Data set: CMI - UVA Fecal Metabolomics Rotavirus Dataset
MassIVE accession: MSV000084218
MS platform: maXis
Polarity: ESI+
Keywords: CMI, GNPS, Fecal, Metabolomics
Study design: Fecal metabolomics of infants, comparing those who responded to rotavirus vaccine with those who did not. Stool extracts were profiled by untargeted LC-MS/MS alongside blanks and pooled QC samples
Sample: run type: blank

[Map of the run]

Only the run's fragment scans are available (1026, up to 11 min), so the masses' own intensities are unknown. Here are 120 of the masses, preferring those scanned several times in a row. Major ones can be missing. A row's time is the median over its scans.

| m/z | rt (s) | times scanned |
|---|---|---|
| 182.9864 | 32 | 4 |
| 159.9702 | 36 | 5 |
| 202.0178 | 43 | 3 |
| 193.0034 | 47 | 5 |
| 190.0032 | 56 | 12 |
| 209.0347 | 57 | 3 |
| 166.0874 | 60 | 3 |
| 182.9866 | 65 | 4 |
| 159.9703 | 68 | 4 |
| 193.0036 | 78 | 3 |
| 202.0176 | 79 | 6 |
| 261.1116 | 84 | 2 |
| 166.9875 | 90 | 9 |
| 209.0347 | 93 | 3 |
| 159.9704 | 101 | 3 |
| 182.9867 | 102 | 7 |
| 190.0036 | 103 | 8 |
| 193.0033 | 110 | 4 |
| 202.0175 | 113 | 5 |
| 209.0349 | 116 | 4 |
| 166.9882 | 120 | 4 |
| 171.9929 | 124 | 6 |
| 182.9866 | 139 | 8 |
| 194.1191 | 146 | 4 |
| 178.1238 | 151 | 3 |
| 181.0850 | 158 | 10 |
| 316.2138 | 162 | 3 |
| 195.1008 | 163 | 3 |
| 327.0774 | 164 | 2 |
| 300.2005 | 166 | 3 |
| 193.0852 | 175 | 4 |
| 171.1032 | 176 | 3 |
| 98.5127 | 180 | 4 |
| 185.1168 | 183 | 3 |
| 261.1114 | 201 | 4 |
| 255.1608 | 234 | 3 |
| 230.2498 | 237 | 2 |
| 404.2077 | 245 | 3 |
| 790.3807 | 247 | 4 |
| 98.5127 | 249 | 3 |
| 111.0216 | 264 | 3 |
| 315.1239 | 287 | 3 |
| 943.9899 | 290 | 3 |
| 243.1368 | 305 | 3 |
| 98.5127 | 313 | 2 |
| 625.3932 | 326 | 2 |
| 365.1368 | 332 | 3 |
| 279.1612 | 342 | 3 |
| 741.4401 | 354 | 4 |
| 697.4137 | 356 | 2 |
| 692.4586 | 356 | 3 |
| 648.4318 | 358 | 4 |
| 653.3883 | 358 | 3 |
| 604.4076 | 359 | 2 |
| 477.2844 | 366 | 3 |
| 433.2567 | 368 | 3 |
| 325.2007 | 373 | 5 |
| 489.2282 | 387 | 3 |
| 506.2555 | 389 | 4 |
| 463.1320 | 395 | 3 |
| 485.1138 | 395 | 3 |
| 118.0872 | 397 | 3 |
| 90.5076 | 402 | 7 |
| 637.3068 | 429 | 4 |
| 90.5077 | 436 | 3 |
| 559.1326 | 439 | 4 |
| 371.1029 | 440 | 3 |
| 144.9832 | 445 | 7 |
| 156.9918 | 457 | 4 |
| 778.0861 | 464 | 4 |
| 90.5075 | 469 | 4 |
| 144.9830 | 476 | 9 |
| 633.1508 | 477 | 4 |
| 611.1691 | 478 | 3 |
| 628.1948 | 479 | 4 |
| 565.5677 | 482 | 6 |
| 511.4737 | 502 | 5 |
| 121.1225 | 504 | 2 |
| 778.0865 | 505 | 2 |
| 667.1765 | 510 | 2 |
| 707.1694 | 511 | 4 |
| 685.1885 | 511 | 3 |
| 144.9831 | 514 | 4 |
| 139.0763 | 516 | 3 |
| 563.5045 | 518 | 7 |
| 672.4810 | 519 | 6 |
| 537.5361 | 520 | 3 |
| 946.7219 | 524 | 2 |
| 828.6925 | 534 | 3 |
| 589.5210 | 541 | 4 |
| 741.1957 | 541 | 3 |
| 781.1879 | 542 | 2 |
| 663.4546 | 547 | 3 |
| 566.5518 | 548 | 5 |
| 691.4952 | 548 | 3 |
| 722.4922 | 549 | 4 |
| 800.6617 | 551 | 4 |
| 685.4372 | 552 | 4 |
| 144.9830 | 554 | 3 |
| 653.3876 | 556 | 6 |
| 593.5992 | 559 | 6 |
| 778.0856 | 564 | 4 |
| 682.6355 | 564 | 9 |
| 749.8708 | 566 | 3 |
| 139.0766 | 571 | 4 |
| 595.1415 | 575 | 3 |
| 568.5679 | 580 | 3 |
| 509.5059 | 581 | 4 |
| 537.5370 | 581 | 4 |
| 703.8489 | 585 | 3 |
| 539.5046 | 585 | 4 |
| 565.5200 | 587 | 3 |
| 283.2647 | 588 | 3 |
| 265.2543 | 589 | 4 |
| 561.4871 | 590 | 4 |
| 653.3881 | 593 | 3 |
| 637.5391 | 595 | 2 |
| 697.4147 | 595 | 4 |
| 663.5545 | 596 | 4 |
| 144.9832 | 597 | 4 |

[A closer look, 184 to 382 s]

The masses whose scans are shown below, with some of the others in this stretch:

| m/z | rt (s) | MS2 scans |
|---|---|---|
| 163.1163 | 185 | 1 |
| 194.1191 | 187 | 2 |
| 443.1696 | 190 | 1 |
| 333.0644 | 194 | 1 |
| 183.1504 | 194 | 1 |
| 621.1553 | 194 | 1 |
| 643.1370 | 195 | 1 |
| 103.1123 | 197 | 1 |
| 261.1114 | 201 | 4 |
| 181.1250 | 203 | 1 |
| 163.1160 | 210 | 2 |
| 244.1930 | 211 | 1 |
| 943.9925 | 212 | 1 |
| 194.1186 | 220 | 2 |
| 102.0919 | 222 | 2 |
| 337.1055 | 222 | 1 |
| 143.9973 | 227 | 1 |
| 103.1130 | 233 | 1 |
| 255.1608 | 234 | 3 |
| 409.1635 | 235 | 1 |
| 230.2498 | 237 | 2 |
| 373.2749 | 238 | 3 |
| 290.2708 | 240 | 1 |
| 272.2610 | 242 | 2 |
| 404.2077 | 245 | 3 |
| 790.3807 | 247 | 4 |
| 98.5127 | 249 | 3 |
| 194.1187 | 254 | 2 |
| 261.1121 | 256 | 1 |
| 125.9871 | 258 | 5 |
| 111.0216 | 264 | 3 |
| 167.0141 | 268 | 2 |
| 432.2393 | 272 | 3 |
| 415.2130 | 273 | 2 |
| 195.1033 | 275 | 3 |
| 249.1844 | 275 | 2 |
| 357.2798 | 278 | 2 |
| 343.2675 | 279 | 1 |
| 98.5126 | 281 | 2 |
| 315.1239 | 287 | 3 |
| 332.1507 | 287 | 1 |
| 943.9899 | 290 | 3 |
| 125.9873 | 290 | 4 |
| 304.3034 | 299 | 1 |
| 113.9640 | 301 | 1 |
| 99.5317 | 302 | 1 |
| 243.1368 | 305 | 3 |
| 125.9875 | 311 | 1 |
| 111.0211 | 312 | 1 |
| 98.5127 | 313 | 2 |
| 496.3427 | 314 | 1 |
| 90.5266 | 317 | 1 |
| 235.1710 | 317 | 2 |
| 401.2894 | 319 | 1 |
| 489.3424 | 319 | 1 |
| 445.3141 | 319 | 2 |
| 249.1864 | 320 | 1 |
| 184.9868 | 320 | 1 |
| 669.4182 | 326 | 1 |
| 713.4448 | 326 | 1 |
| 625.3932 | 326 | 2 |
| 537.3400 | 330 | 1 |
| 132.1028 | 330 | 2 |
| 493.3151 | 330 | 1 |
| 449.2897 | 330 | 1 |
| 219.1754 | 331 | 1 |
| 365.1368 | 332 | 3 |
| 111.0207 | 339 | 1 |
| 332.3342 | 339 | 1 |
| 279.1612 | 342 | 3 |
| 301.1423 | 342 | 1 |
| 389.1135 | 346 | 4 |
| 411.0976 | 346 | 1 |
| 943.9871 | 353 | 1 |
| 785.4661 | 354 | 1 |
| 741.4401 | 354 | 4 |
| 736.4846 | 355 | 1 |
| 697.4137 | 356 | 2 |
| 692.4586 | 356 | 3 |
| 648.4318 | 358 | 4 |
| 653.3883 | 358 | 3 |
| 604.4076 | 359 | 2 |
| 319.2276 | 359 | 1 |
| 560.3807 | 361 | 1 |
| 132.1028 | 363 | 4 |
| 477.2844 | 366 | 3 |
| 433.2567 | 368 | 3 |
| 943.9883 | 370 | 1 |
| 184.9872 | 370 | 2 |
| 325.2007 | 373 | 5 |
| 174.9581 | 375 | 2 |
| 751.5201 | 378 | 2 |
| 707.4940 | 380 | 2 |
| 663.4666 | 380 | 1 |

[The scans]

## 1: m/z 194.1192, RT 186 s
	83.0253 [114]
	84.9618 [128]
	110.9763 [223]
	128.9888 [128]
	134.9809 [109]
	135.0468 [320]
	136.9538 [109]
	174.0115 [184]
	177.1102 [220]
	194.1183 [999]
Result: Best ion formula, uncertain: C11H16NO2+. This scan alone may not settle the call. Some main peaks are unassigned, so the spectrum may be mixed.

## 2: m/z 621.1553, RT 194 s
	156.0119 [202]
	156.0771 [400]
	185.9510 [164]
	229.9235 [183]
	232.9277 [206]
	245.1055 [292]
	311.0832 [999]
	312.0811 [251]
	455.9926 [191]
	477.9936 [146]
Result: The ion is C24H29N8O8S2+. This scan alone may not settle the call. Estimated probability 0.96.
Peak formulas, by exact mass: 156.0119 C6H6NO2S+; 156.0771 C6H10N3O2+; 455.9926 C12H8N8O8S2+•

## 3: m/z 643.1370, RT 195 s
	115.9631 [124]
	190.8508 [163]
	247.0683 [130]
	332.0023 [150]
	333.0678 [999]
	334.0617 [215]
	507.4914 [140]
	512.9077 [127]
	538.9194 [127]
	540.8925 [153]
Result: Best ion formula, uncertain: C24H28N8NaO8S2+. This scan alone may not settle the call. Estimated probability 0.72.
Peak formulas, by exact mass: 115.9631 C3H2NS2+

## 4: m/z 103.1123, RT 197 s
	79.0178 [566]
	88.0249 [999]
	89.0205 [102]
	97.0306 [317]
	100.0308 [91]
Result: Ion C6H15O+, likely [M+H]+ of C6H14O; structure open. Some main peaks are unassigned, so the spectrum may be mixed.

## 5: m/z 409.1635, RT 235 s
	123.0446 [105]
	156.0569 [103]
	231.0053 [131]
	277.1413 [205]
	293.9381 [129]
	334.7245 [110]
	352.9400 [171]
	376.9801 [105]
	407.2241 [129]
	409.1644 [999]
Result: Best ion formula, uncertain: C22H26NaO6+.

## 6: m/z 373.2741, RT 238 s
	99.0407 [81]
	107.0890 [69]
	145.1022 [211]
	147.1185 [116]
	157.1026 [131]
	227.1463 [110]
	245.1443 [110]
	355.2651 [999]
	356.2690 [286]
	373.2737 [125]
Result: The ion is C24H37O3+. Estimated probability 0.99. Class: Steroids and steroid derivatives.
Candidates for C24H40O5 [M+H-2H2O]+, with the chance of each: cholic acid, CC(CCC(=O)O)C1CCC2C3C(O)CC4CC(O)CCC4(C)C3CC(O)C12C 0.07; Muricholic acid, CC(CCC(=O)O)C1CCC2C3C(O)C(O)C4CC(O)CCC4(C)C3CCC12C 0.03; not listed 0.90
Peak formulas, by exact mass: 145.1022 C11H13+; 355.2651 C24H35O2+; 373.2737 precursor

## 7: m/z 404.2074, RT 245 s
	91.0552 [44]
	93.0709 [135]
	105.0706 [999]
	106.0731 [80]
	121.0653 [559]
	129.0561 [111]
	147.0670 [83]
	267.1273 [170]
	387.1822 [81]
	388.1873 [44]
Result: Ion C22H30NO6+, likely [M+NH4]+ of C22H26O6; structure open. Estimated probability 0.94.
Candidates for C22H26O6 [M+NH4]+, with the chance of each: Cc1ccc(C2OC3COC(c4ccc(C)cc4)OC3C(C(O)CO)O2)cc1 0.47; Cc1ccc(C2OCC(C(O)C(O)C3COC(c4ccc(C)cc4)O3)O2)cc1 0.09; Cc1ccccc1C1OC2COC(c3ccccc3C)OC2C(C(O)CO)O1 0.04; Cc1ccc(C2OCC(C3OC(c4ccc(C)cc4)OC3C(O)CO)O2)cc1 0.03; not listed 0.37
Peak formulas, by exact mass: 91.0552 C7H7+; 93.0709 C7H9+; 105.0706 C8H9+; 121.0653 C8H9O+; 267.1273 C17H17NO2+•; 387.1822 C22H27O6+

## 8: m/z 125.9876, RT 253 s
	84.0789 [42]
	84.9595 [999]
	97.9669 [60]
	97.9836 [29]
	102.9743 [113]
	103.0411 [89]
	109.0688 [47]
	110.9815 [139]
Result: Likely inorganic or metal-containing ion. Estimated probability 0.80.

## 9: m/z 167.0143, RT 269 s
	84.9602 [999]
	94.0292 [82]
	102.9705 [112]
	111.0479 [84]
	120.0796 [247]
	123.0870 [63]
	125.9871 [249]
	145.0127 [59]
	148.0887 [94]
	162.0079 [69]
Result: Reads as calcium adduct ion (CaC5H7N2O2+). Estimated probability 0.86.

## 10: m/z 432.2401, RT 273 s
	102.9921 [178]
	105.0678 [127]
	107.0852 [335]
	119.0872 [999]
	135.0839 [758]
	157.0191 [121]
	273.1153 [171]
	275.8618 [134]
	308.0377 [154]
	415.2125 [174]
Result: The ion is C24H34NO6+. This scan alone may not settle the call. Some main peaks are unassigned, so the spectrum may be mixed.

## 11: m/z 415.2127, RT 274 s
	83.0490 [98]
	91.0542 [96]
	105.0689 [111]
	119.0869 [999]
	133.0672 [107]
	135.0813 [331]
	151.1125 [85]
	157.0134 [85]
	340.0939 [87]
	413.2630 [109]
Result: Ion C24H31O6+, likely [M+H]+ of C24H30O6; structure open.

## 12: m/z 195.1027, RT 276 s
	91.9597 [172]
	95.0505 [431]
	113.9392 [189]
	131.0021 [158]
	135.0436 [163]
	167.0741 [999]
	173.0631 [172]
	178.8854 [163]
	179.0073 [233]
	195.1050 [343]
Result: Ion C11H15O3+, likely [M+H]+ of C11H14O3; structure open.

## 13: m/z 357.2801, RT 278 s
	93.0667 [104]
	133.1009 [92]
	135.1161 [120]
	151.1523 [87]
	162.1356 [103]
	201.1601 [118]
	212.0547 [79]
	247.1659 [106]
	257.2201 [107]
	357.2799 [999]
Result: Best ion formula, uncertain: C24H37O2+.

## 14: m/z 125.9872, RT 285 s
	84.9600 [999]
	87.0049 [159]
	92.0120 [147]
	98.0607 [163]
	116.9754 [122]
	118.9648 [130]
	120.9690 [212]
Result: Likely inorganic or metal-containing ion. Estimated probability 0.65.

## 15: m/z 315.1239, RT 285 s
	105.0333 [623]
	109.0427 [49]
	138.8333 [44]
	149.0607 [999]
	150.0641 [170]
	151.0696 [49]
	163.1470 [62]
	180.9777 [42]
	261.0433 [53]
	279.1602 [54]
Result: [M+H]+ of C18H18O5; a weak lead is Diethylene glycol dibenzoate, O=C(OCCOCCOC(=O)c1ccccc1)c1ccccc1 or something close to it. This scan alone may not settle the call. Estimated probability 0.59.
Candidates for C18H18O5 [M+H]+, with the chance of each: Diethylene glycol dibenzoate, O=C(OCCOCCOC(=O)c1ccccc1)c1ccccc1 0.36; not listed 0.64
Peak formulas, by exact mass: 105.0333 C7H5O+; 149.0607 C9H9O2+

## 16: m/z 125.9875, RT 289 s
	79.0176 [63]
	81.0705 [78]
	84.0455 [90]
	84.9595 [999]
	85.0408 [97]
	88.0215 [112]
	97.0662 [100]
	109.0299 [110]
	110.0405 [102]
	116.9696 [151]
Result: Likely inorganic or metal-containing ion. This scan alone may not settle the call. Estimated probability 0.78.

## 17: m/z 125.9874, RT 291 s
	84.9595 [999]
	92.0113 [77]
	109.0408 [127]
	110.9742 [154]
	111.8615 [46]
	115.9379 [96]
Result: Likely inorganic or metal-containing ion. Estimated probability 0.80.

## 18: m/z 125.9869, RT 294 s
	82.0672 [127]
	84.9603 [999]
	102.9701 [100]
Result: Reads as calcium adduct ion (CaC3H4NO2+). This scan alone may not settle the call. Estimated probability 0.87.

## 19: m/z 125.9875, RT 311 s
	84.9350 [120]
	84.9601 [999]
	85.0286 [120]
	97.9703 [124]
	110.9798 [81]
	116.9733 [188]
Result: Likely inorganic or metal-containing ion. This scan alone may not settle the call. Estimated probability 0.60.

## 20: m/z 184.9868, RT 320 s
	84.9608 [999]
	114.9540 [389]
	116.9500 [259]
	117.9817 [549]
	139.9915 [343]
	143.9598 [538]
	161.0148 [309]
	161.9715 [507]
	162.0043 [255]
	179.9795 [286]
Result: Likely inorganic or metal-containing ion. Estimated probability 0.65.

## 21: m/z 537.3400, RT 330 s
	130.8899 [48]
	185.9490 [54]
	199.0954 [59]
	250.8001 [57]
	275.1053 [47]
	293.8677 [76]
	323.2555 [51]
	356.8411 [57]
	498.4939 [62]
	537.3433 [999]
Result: Best ion formula, uncertain: C28H50NaO8+. This ion alone may not settle the call.

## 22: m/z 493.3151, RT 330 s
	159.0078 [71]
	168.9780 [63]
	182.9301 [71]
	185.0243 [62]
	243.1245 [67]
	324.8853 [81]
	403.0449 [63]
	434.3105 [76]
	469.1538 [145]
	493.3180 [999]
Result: The ion is C26H46NaO7+. This ion alone may not settle the call.

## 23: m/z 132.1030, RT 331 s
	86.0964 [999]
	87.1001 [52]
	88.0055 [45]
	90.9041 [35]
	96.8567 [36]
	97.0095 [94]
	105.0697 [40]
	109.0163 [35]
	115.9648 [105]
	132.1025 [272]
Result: [M+H]+ of C6H13NO2; a weak lead is Leucine, CC(C)CC(N)C(=O)O or something close to it. Estimated probability 0.52. Class: Carboxylic acids and derivatives.
Peak formulas, by exact mass: 86.0964 C5H12N+; 132.1025 precursor

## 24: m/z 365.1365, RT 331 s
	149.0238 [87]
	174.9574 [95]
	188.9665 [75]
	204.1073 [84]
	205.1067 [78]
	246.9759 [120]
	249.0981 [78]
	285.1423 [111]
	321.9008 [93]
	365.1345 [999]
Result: Best ion formula, uncertain: C20H22NaO5+. This ion alone may not settle the call.

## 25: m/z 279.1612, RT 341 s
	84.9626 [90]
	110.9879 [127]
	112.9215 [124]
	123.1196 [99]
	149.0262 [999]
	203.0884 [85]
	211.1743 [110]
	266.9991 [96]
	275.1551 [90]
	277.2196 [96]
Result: Best ion formula, uncertain: C16H23O4+. Some main peaks are unassigned, so the spectrum may be mixed.

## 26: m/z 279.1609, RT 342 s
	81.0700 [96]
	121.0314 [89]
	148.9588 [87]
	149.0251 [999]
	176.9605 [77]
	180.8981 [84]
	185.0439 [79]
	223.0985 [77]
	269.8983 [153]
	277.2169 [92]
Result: Ion C16H23O4+, likely [M+H]+ of C16H22O4; structure open. Some main peaks are unassigned, so the spectrum may be mixed.

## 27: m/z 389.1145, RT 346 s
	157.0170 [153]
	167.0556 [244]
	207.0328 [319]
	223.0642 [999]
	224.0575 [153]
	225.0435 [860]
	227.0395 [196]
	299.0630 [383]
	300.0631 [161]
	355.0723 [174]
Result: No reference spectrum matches. No formula scored well.

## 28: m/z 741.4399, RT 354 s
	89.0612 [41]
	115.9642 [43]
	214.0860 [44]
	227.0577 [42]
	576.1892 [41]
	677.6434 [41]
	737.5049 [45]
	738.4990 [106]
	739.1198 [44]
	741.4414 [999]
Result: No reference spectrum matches. No formula scored well.

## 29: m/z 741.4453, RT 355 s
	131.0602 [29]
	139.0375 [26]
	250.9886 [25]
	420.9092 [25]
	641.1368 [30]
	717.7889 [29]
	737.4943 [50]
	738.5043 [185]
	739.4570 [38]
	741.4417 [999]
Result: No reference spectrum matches. No formula scored well. Fragments with one fitting formula: 131.0602 C8H7N2+.

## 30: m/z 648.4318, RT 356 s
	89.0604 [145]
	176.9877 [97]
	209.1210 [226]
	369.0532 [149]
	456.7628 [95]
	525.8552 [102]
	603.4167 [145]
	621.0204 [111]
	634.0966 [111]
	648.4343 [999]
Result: Best ion formula, uncertain: C33H62NO11+. This spectrum alone may not be enough to confirm it.

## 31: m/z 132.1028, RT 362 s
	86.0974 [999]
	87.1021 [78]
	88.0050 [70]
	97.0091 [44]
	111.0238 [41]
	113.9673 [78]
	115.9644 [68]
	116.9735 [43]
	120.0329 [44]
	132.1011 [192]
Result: Ion C6H14NO2+, likely [M+H]+ of C6H13NO2; structure open. Estimated probability 0.93. Class: Carboxylic acids and derivatives. This scan alone may not settle the call.
Candidates for C6H13NO2 [M+H]+, with the chance of each: Leucine, CC(C)CC(N)C(=O)O 0.47; Isoleucine, CCC(C)C(N)C(=O)O 0.06; not listed 0.47
Peak formulas, by exact mass: 86.0974 C5H12N+; 132.1011 precursor

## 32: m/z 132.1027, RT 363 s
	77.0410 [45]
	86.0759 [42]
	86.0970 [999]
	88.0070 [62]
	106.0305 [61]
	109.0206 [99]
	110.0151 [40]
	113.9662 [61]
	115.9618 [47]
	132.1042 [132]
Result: Ion C6H14NO2+, likely [M+H]+ of C6H13NO2; structure open. Estimated probability 0.93. Class: Carboxylic acids and derivatives. This scan alone may not settle the call.
Candidates for C6H13NO2 [M+H]+, with the chance of each: Leucine, CC(C)CC(N)C(=O)O 0.47; Isoleucine, CCC(C)C(N)C(=O)O 0.06; not listed 0.47
Peak formulas, by exact mass: 86.0970 C5H12N+

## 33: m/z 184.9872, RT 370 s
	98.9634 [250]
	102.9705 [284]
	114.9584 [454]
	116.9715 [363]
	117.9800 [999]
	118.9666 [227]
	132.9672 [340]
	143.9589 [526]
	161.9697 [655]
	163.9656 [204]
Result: Likely inorganic or metal-containing ion. Estimated probability 0.65.

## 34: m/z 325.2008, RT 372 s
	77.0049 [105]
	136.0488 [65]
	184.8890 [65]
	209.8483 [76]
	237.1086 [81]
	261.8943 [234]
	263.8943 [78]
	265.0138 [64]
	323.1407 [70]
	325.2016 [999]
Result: Best ion formula, uncertain: C16H30NaO5+. This ion alone may not settle the call.

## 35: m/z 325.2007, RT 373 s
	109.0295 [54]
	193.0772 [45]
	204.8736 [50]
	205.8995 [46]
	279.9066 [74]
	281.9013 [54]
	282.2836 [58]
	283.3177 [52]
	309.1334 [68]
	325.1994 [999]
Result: Best ion formula, uncertain: C16H30NaO5+. This ion alone may not settle the call.

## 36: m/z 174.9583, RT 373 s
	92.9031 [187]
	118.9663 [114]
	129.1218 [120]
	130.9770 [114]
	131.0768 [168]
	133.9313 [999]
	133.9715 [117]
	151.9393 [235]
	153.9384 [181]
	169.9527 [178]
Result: Likely inorganic or metal-containing ion. Estimated probability 0.65.

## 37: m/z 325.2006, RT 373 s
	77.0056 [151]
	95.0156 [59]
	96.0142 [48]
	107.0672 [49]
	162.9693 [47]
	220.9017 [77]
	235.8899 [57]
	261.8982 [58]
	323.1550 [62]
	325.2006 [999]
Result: Best ion formula, uncertain: C16H30NaO5+. This ion alone may not settle the call.

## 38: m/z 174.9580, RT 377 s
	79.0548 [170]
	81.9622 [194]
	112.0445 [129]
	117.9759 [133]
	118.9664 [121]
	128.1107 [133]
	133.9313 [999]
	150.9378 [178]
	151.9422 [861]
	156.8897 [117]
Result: Likely inorganic or metal-containing ion. Estimated probability 0.65.

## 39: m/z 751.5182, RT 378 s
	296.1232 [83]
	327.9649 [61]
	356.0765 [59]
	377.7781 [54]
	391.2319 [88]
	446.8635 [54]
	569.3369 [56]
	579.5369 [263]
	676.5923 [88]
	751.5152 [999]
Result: Best ion formula, uncertain: C37H76NaO13+. This ion alone may not settle the call.

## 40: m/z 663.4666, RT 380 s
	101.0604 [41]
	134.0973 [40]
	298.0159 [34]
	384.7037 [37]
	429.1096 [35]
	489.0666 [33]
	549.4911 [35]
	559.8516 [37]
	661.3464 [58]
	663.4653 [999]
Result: Best ion formula, uncertain: C33H68NaO11+. This ion alone may not settle the call.

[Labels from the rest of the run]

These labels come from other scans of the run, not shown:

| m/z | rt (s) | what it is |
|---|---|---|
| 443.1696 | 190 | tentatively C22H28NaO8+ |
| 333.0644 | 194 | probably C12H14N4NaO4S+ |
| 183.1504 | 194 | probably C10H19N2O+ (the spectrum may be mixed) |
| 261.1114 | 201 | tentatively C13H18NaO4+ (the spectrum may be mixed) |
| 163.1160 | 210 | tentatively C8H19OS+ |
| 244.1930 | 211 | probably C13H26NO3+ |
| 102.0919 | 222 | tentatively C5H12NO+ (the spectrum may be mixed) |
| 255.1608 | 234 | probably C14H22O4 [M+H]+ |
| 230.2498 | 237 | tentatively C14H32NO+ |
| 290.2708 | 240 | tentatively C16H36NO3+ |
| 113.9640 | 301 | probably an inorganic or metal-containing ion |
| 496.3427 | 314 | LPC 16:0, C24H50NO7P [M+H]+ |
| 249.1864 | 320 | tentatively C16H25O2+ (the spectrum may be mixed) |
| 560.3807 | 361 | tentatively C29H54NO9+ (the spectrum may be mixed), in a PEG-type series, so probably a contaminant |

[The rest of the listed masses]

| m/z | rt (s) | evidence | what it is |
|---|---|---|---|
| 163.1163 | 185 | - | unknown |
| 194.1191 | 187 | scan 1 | tentatively C11H16NO2+ (the spectrum may be mixed) |
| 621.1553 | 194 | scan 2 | probably C24H29N8O8S2+ |
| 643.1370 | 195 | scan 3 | tentatively C24H28N8NaO8S2+ |
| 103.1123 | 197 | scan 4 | probably C6H14O [M+H]+ (the spectrum may be mixed) |
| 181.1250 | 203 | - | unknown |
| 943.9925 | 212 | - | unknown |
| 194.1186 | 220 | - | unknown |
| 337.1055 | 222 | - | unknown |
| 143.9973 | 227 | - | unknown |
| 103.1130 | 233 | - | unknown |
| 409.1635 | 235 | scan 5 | tentatively C22H26NaO6+ |
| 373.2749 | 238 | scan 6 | C24H37O3+ |
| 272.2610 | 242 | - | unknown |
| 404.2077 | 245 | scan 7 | probably C22H26O6 [M+NH4]+ |
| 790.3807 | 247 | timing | probably [2M+NH4]+ of the molecule that gives 404.2077 (C22H26O6) |
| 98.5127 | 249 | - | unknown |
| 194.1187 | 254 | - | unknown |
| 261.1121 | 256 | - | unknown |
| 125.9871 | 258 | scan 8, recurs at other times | probably an inorganic or metal-containing ion (perhaps background, or a peak's tail) |
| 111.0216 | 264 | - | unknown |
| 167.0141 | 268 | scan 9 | probably a calcium adduct ion |
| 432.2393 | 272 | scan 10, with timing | probably [M+NH4]+ of the molecule that gives 415.2130 (C24H30O6) |
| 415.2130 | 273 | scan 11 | probably C24H30O6 [M+H]+ |
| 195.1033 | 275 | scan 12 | probably C11H14O3 [M+H]+ |
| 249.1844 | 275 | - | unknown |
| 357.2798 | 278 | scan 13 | tentatively C24H37O2+ |
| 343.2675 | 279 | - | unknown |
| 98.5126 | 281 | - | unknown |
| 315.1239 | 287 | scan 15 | tentatively Diethylene glycol dibenzoate or an isomer, C18H18O5 [M+H]+, usually a lab contaminant |
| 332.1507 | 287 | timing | probably [M+NH4]+ of the molecule that gives 315.1239 (tentatively Diethylene glycol dibenzoate or an isomer), usually a lab contaminant |
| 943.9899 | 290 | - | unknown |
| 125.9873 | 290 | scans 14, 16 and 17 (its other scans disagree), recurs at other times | probably an inorganic or metal-containing ion (perhaps background, or a peak's tail) |
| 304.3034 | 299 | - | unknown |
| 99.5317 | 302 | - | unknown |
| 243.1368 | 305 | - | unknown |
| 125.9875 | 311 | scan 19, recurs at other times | probably an inorganic or metal-containing ion (perhaps background, or a peak's tail) |
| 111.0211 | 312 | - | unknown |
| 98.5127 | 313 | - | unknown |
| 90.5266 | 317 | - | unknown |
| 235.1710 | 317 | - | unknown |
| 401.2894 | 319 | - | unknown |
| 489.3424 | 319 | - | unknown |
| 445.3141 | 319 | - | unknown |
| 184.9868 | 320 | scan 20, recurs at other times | probably an inorganic or metal-containing ion (perhaps background, or a peak's tail) |
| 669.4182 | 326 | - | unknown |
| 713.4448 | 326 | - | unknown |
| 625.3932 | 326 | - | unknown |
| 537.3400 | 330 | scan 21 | tentatively C28H50NaO8+ |
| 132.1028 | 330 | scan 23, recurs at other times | tentatively Leucine or an isomer, C6H13NO2 [M+H]+ (perhaps background, or a peak's tail) |
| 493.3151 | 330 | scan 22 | probably C26H46NaO7+ |
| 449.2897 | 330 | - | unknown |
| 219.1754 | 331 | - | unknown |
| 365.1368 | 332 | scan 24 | tentatively C20H22NaO5+ |
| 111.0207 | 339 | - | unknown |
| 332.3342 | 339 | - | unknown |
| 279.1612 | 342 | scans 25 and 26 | probably C16H22O4 [M+H]+ (the spectrum may be mixed) |
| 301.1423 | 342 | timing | probably [M+Na]+ of the molecule that gives 279.1612 (C16H22O4) |
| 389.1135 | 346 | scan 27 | unknown |
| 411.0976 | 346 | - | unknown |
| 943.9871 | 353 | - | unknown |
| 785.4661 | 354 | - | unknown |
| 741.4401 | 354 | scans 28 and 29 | unknown |
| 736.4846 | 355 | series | probably a PEG-type polymer or detergent, in a series with steps of C2H4O |
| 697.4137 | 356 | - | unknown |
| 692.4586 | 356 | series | probably a PEG-type polymer or detergent, in a series with steps of C2H4O |
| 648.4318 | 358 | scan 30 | tentatively C33H62NO11+, in a PEG-type series, so probably a contaminant |
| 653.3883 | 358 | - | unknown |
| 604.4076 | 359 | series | probably a PEG-type polymer or detergent, in a series with steps of C2H4O |
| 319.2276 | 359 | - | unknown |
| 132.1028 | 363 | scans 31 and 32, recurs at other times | probably C6H13NO2 [M+H]+ (perhaps background, or a peak's tail) |
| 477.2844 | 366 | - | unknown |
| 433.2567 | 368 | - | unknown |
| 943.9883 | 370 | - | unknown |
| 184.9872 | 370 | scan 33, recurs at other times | probably an inorganic or metal-containing ion (perhaps background, or a peak's tail) |
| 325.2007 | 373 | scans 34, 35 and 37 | tentatively C16H30NaO5+ |
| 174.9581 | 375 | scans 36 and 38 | probably an inorganic or metal-containing ion |
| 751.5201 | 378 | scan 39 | tentatively C37H76NaO13+ |
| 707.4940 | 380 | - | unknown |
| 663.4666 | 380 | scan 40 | tentatively C33H68NaO11+ |

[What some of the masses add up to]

- At 245 s, 2 masses probably come from one molecule, C22H26O6: 404.2077 [M+NH4]+ and 790.3807 [2M+NH4]+.
- At 273 s, 2 masses probably come from one molecule, C24H30O6: 415.2130 [M+H]+ and 432.2393 [M+NH4]+.
- At 287 s, 2 masses probably come from one molecule, tentatively Diethylene glycol dibenzoate or an isomer (C18H18O5), usually a lab contaminant: 315.1239 [M+H]+ and 332.1507 [M+NH4]+.
- At 342 s, 2 masses probably come from one molecule, C16H22O4: 279.1612 [M+H]+ and 301.1423 [M+Na]+.